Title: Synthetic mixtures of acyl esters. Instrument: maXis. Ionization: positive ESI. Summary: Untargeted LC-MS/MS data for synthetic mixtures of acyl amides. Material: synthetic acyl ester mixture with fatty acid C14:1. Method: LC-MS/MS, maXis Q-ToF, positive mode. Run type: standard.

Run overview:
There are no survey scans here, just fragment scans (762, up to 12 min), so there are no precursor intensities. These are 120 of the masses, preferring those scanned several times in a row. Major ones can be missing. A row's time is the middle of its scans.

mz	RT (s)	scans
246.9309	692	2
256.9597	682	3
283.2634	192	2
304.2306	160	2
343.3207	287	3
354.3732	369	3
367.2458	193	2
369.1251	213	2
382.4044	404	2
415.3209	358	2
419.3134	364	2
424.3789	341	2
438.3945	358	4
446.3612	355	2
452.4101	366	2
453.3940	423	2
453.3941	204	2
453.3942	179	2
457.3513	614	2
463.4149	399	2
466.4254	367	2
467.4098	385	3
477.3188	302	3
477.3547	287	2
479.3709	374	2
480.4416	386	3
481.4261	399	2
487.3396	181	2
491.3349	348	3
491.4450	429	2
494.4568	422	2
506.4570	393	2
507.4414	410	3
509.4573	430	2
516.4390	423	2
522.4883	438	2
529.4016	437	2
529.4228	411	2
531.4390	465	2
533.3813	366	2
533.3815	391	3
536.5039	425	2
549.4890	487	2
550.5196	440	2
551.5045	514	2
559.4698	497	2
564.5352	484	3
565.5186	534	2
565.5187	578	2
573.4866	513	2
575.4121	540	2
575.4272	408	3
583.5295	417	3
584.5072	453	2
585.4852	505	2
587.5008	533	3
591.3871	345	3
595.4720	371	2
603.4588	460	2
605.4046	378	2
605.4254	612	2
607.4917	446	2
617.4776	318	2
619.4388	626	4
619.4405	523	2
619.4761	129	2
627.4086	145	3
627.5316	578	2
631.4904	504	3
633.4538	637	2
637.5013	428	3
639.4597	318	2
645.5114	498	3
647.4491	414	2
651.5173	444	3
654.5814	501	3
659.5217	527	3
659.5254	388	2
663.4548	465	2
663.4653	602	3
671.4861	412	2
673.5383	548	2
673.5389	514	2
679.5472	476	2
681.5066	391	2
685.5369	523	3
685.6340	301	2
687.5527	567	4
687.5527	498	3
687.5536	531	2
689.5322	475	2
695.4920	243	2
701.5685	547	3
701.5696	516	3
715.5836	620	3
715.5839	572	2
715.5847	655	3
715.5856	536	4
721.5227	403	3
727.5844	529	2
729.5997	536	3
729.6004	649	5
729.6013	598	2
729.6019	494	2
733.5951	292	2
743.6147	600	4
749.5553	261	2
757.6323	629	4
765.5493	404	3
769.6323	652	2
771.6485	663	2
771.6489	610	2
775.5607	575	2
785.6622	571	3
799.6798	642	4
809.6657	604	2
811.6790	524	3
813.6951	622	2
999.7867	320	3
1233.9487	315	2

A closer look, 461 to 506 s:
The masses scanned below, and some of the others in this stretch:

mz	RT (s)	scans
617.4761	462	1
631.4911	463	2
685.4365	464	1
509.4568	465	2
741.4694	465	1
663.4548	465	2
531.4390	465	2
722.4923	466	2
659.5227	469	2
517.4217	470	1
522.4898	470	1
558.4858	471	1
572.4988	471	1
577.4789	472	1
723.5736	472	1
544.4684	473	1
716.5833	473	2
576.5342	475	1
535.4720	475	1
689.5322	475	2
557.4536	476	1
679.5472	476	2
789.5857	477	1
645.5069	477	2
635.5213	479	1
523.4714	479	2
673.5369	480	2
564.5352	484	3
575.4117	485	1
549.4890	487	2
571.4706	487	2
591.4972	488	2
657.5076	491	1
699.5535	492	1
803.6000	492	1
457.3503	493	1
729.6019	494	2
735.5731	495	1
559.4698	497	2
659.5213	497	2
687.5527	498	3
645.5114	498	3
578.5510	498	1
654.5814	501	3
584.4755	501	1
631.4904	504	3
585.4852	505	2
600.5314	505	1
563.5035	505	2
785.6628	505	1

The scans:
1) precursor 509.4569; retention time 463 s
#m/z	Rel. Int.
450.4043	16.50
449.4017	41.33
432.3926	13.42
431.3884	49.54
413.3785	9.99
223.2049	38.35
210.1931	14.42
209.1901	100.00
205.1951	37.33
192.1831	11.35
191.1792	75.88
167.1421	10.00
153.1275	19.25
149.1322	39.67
Ion formula C32H61O4+; adduct and structure open. (p = 1.00)

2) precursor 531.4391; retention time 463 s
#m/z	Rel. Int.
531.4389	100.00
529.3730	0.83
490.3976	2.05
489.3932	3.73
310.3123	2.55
Best ion formula, uncertain: C32H60NaO4+. A better scan would help confirm this.

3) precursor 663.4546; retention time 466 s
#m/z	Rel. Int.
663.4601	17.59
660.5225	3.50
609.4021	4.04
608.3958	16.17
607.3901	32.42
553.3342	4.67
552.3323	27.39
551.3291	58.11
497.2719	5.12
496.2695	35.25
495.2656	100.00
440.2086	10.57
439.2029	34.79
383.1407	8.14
Tris(2,4-di-tert-butylphenyl)phosphate, C42H63O4P, [M+H]+, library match (level 2). SMILES CC(C)(C)c1ccc(OP(=O)(Oc2ccc(C(C)(C)C)cc2C(C)(C)C)Oc2ccc(C(C)(C)C)cc2C(C)(C)C)c(C(C)(C)C)c1

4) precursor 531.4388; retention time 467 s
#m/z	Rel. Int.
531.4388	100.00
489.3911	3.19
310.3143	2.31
Best ion formula, uncertain: C32H60NaO4+. A better scan would help confirm this. (p = 0.72).
Chance of each structure for C32H60O4 [M+Na]+:
  10-undecanoyloxyhenicos-11-enoic acid, CCCCCCCCCC=CC(CCCCCCCCC(=O)O)OC(=O)CCCCCCCCCC: 29%
  other: 71%

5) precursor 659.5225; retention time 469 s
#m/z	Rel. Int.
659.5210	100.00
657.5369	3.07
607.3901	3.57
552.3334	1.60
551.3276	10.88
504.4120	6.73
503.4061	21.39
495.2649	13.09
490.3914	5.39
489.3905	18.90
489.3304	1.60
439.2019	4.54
Best ion formula, uncertain: C39H72NaO6+. A better scan would help confirm this.

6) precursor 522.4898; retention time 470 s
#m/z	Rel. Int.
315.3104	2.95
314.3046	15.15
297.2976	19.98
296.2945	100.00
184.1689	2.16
Best ion formula, uncertain: C33H64NO3+. A better scan would help confirm this. (p = 0.54)

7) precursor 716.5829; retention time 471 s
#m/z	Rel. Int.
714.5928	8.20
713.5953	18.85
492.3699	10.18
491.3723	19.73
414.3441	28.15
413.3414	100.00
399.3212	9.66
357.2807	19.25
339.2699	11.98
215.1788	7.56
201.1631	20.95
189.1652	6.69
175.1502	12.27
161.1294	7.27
Best ion formula, uncertain: C44H78NO6+. (p = 0.78)

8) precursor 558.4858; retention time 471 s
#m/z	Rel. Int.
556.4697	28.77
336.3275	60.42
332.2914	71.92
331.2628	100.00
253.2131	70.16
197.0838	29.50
Best ion formula, uncertain: C34H65NNaO3+. Another ion of the same compound would help confirm this.

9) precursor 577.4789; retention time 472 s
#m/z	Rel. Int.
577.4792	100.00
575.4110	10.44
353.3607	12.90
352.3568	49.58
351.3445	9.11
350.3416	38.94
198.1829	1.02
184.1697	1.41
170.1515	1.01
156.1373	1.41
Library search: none. Formula candidates: C31H65N2O7+, score 0.13.

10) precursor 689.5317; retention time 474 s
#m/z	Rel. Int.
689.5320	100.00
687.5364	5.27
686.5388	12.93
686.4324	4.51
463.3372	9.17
Reads as inorganic or metal-containing ion. (p = 0.80)

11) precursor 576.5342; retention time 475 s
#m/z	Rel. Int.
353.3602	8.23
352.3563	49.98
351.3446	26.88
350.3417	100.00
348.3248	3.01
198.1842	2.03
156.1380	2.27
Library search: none. Formula candidates: C37H70NO3+, score 0.62. The first would be C37H69NO3 as [M+H]+.

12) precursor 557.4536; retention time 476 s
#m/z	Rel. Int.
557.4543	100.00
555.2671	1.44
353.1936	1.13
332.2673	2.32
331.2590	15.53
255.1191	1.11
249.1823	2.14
Likely formula C34H62O4 ([M+Na]+, ion C34H62NaO4+). (p = 0.93) Likely class: Fatty Acyls. Another ion of the same compound would help confirm this.

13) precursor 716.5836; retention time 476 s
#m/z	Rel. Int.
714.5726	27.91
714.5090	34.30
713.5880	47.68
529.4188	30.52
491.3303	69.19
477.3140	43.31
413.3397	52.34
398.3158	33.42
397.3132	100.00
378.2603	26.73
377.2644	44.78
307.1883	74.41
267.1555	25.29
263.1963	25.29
Best ion formula, uncertain: C44H78NO6+. A better scan would help confirm this.

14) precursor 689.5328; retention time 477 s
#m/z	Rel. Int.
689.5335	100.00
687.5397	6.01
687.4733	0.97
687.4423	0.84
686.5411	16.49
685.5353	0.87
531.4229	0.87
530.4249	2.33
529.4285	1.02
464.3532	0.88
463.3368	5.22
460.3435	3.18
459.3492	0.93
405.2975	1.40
Reads as inorganic or metal-containing ion. (p = 0.80)

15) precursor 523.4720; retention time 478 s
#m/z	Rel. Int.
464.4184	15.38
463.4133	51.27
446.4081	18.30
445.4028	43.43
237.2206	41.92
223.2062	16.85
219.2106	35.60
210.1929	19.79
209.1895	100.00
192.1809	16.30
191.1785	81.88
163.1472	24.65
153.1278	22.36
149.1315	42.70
Ion formula C33H63O4+; adduct and structure open. (p = 0.97) Likely class: Fatty Acyls.

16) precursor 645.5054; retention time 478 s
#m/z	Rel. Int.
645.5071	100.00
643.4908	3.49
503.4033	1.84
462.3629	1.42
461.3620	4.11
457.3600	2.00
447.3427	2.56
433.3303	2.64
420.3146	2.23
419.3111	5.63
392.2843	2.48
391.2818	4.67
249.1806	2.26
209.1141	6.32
Best ion formula, uncertain: C38H70NaO6+. A better scan would help confirm this. (p = 0.65)

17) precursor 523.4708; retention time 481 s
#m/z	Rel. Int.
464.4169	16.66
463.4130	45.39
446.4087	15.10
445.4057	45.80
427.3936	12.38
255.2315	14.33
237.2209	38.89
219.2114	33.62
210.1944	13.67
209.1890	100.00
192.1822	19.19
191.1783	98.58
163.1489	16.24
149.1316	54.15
Ion formula C33H63O4+; adduct and structure open. (p = 0.97) Likely class: Fatty Acyls.

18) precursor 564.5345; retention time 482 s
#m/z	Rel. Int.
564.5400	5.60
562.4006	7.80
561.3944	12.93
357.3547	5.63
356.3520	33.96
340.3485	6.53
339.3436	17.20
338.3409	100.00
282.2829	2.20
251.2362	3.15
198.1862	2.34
Best ion formula, uncertain: C36H70NO3+. (p = 0.65)

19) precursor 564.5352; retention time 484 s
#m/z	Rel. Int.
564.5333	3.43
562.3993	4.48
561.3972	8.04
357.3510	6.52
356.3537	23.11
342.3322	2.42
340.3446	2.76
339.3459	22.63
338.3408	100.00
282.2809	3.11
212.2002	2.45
Best ion formula, uncertain: C36H70NO3+. (p = 0.65)

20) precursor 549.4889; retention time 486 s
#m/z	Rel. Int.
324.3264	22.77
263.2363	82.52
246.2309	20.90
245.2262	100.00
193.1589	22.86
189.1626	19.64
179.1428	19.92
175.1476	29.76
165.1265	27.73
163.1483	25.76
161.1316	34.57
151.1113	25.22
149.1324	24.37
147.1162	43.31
Ion formula C35H65O4+; adduct and structure open. (p = 0.99) Likely class: Fatty Acyls.

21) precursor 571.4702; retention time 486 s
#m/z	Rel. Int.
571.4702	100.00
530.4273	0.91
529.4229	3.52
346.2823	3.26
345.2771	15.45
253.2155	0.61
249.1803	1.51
Likely formula C35H64O4 ([M+Na]+, ion C35H64NaO4+). (p = 0.93) Likely class: Fatty Acyls. Another ion of the same compound would help confirm this.

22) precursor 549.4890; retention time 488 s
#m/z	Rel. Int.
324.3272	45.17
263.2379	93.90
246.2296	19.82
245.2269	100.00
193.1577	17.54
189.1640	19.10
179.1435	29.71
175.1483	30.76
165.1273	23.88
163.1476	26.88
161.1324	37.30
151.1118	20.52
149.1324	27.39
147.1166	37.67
Elutes with scan 21, and together they fit one molecule, C35H64O4, as [M+Na]+ there and [M+H]+ here. So this ion is probably C35H65O4+.

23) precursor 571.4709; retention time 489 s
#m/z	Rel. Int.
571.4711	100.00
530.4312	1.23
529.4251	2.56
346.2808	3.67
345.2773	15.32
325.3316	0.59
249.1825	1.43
Likely formula C35H64O4 ([M+Na]+, ion C35H64NaO4+). (p = 0.93) Likely class: Fatty Acyls. Another ion of the same compound would help confirm this.

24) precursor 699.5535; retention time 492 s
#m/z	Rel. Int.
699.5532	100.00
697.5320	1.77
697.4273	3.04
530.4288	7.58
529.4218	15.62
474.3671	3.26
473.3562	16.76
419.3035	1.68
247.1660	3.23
Best ion formula, uncertain: C42H76NaO6+. A better scan would help confirm this. (p = 0.76)

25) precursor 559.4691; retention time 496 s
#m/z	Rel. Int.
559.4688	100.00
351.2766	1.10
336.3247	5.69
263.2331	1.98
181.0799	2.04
Best ion formula, uncertain: C34H64NaO4+. A better scan would help confirm this.

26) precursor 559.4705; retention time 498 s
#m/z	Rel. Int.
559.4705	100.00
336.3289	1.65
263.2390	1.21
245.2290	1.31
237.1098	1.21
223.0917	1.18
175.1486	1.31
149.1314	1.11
Best ion formula, uncertain: C34H64NaO4+. A better scan would help confirm this.

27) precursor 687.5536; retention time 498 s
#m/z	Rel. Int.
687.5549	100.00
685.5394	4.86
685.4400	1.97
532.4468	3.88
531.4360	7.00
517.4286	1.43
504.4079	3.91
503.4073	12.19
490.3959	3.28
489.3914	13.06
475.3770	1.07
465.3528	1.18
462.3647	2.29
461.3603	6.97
Best ion formula, uncertain: C41H76NaO6+. A better scan would help confirm this. (p = 0.71)

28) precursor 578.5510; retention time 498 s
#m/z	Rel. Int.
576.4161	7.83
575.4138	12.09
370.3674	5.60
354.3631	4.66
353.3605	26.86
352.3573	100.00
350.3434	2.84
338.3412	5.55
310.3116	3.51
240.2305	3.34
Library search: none. Formula candidates: C37H72NO3+, score 0.49.

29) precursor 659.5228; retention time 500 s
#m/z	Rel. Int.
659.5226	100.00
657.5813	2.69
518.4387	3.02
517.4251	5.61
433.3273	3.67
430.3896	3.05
Best ion formula, uncertain: C39H72NaO6+. A better scan would help confirm this. (p = 0.71)

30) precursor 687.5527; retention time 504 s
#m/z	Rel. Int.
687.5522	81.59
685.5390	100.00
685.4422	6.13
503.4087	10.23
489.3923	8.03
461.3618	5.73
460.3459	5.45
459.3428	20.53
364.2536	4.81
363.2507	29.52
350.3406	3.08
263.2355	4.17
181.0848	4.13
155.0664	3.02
Best ion formula, uncertain: C41H76NaO6+. A better scan would help confirm this.

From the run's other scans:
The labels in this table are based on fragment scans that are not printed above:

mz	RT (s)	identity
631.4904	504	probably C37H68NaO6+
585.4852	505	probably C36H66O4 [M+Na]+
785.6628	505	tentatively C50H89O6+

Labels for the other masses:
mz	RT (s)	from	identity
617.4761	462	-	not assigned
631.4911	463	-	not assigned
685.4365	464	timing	probably [M+Na]+ of the molecule that gives 663.4548 (putatively Tris(2,4-di-tert-butylphenyl)phosphate), usually a lab contaminant
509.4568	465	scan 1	C32H61O4+
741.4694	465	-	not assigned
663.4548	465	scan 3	putatively Tris(2,4-di-tert-butylphenyl)phosphate, C42H63O4P [M+H]+, usually a lab contaminant
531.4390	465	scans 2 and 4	tentatively C32H60NaO4+
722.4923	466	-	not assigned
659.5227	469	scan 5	tentatively C39H72NaO6+
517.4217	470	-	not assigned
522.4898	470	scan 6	tentatively C33H64NO3+
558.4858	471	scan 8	tentatively C34H65NNaO3+
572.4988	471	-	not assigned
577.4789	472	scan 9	not assigned
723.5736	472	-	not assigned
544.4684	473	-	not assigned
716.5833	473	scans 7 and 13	tentatively C44H78NO6+
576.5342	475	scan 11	not assigned
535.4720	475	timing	probably [M+H]+ of the molecule that gives 557.4536 (C34H62O4)
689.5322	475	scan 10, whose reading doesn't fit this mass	not assigned
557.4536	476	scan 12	probably C34H62O4 [M+Na]+
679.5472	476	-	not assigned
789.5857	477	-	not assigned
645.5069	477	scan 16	tentatively C38H70NaO6+
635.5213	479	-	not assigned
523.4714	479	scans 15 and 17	C33H63O4+
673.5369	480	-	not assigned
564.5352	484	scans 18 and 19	tentatively C36H70NO3+
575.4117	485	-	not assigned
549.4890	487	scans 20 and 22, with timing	probably [M+H]+ of the molecule that gives 571.4706 (C35H64O4)
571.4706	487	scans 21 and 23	probably C35H64O4 [M+Na]+
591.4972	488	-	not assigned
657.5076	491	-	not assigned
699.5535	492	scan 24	tentatively C42H76NaO6+
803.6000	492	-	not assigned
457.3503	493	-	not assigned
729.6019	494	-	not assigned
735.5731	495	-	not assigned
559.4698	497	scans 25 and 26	tentatively C34H64NaO4+
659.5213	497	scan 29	tentatively C39H72NaO6+
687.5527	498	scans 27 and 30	tentatively C41H76NaO6+
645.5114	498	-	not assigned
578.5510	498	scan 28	not assigned
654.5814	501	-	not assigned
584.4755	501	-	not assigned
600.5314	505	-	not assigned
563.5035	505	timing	probably [M+H]+ of the molecule that gives 585.4852 (C36H66O4)

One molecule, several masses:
- At 465 s, 2 masses probably come from one molecule, putatively Tris(2,4-di-tert-butylphenyl)phosphate (C42H63O4P), usually a lab contaminant: 663.4548 [M+H]+ and 685.4365 [M+Na]+.
- At 476 s, 2 masses probably come from one molecule, C34H62O4: 557.4536 [M+Na]+ and 535.4720 [M+H]+.
- At 487 s, 2 masses probably come from one molecule, C35H64O4: 571.4706 [M+Na]+ and 549.4890 [M+H]+.
- At 505 s, 2 masses probably come from one molecule, C36H66O4: 585.4852 [M+Na]+ and 563.5035 [M+H]+.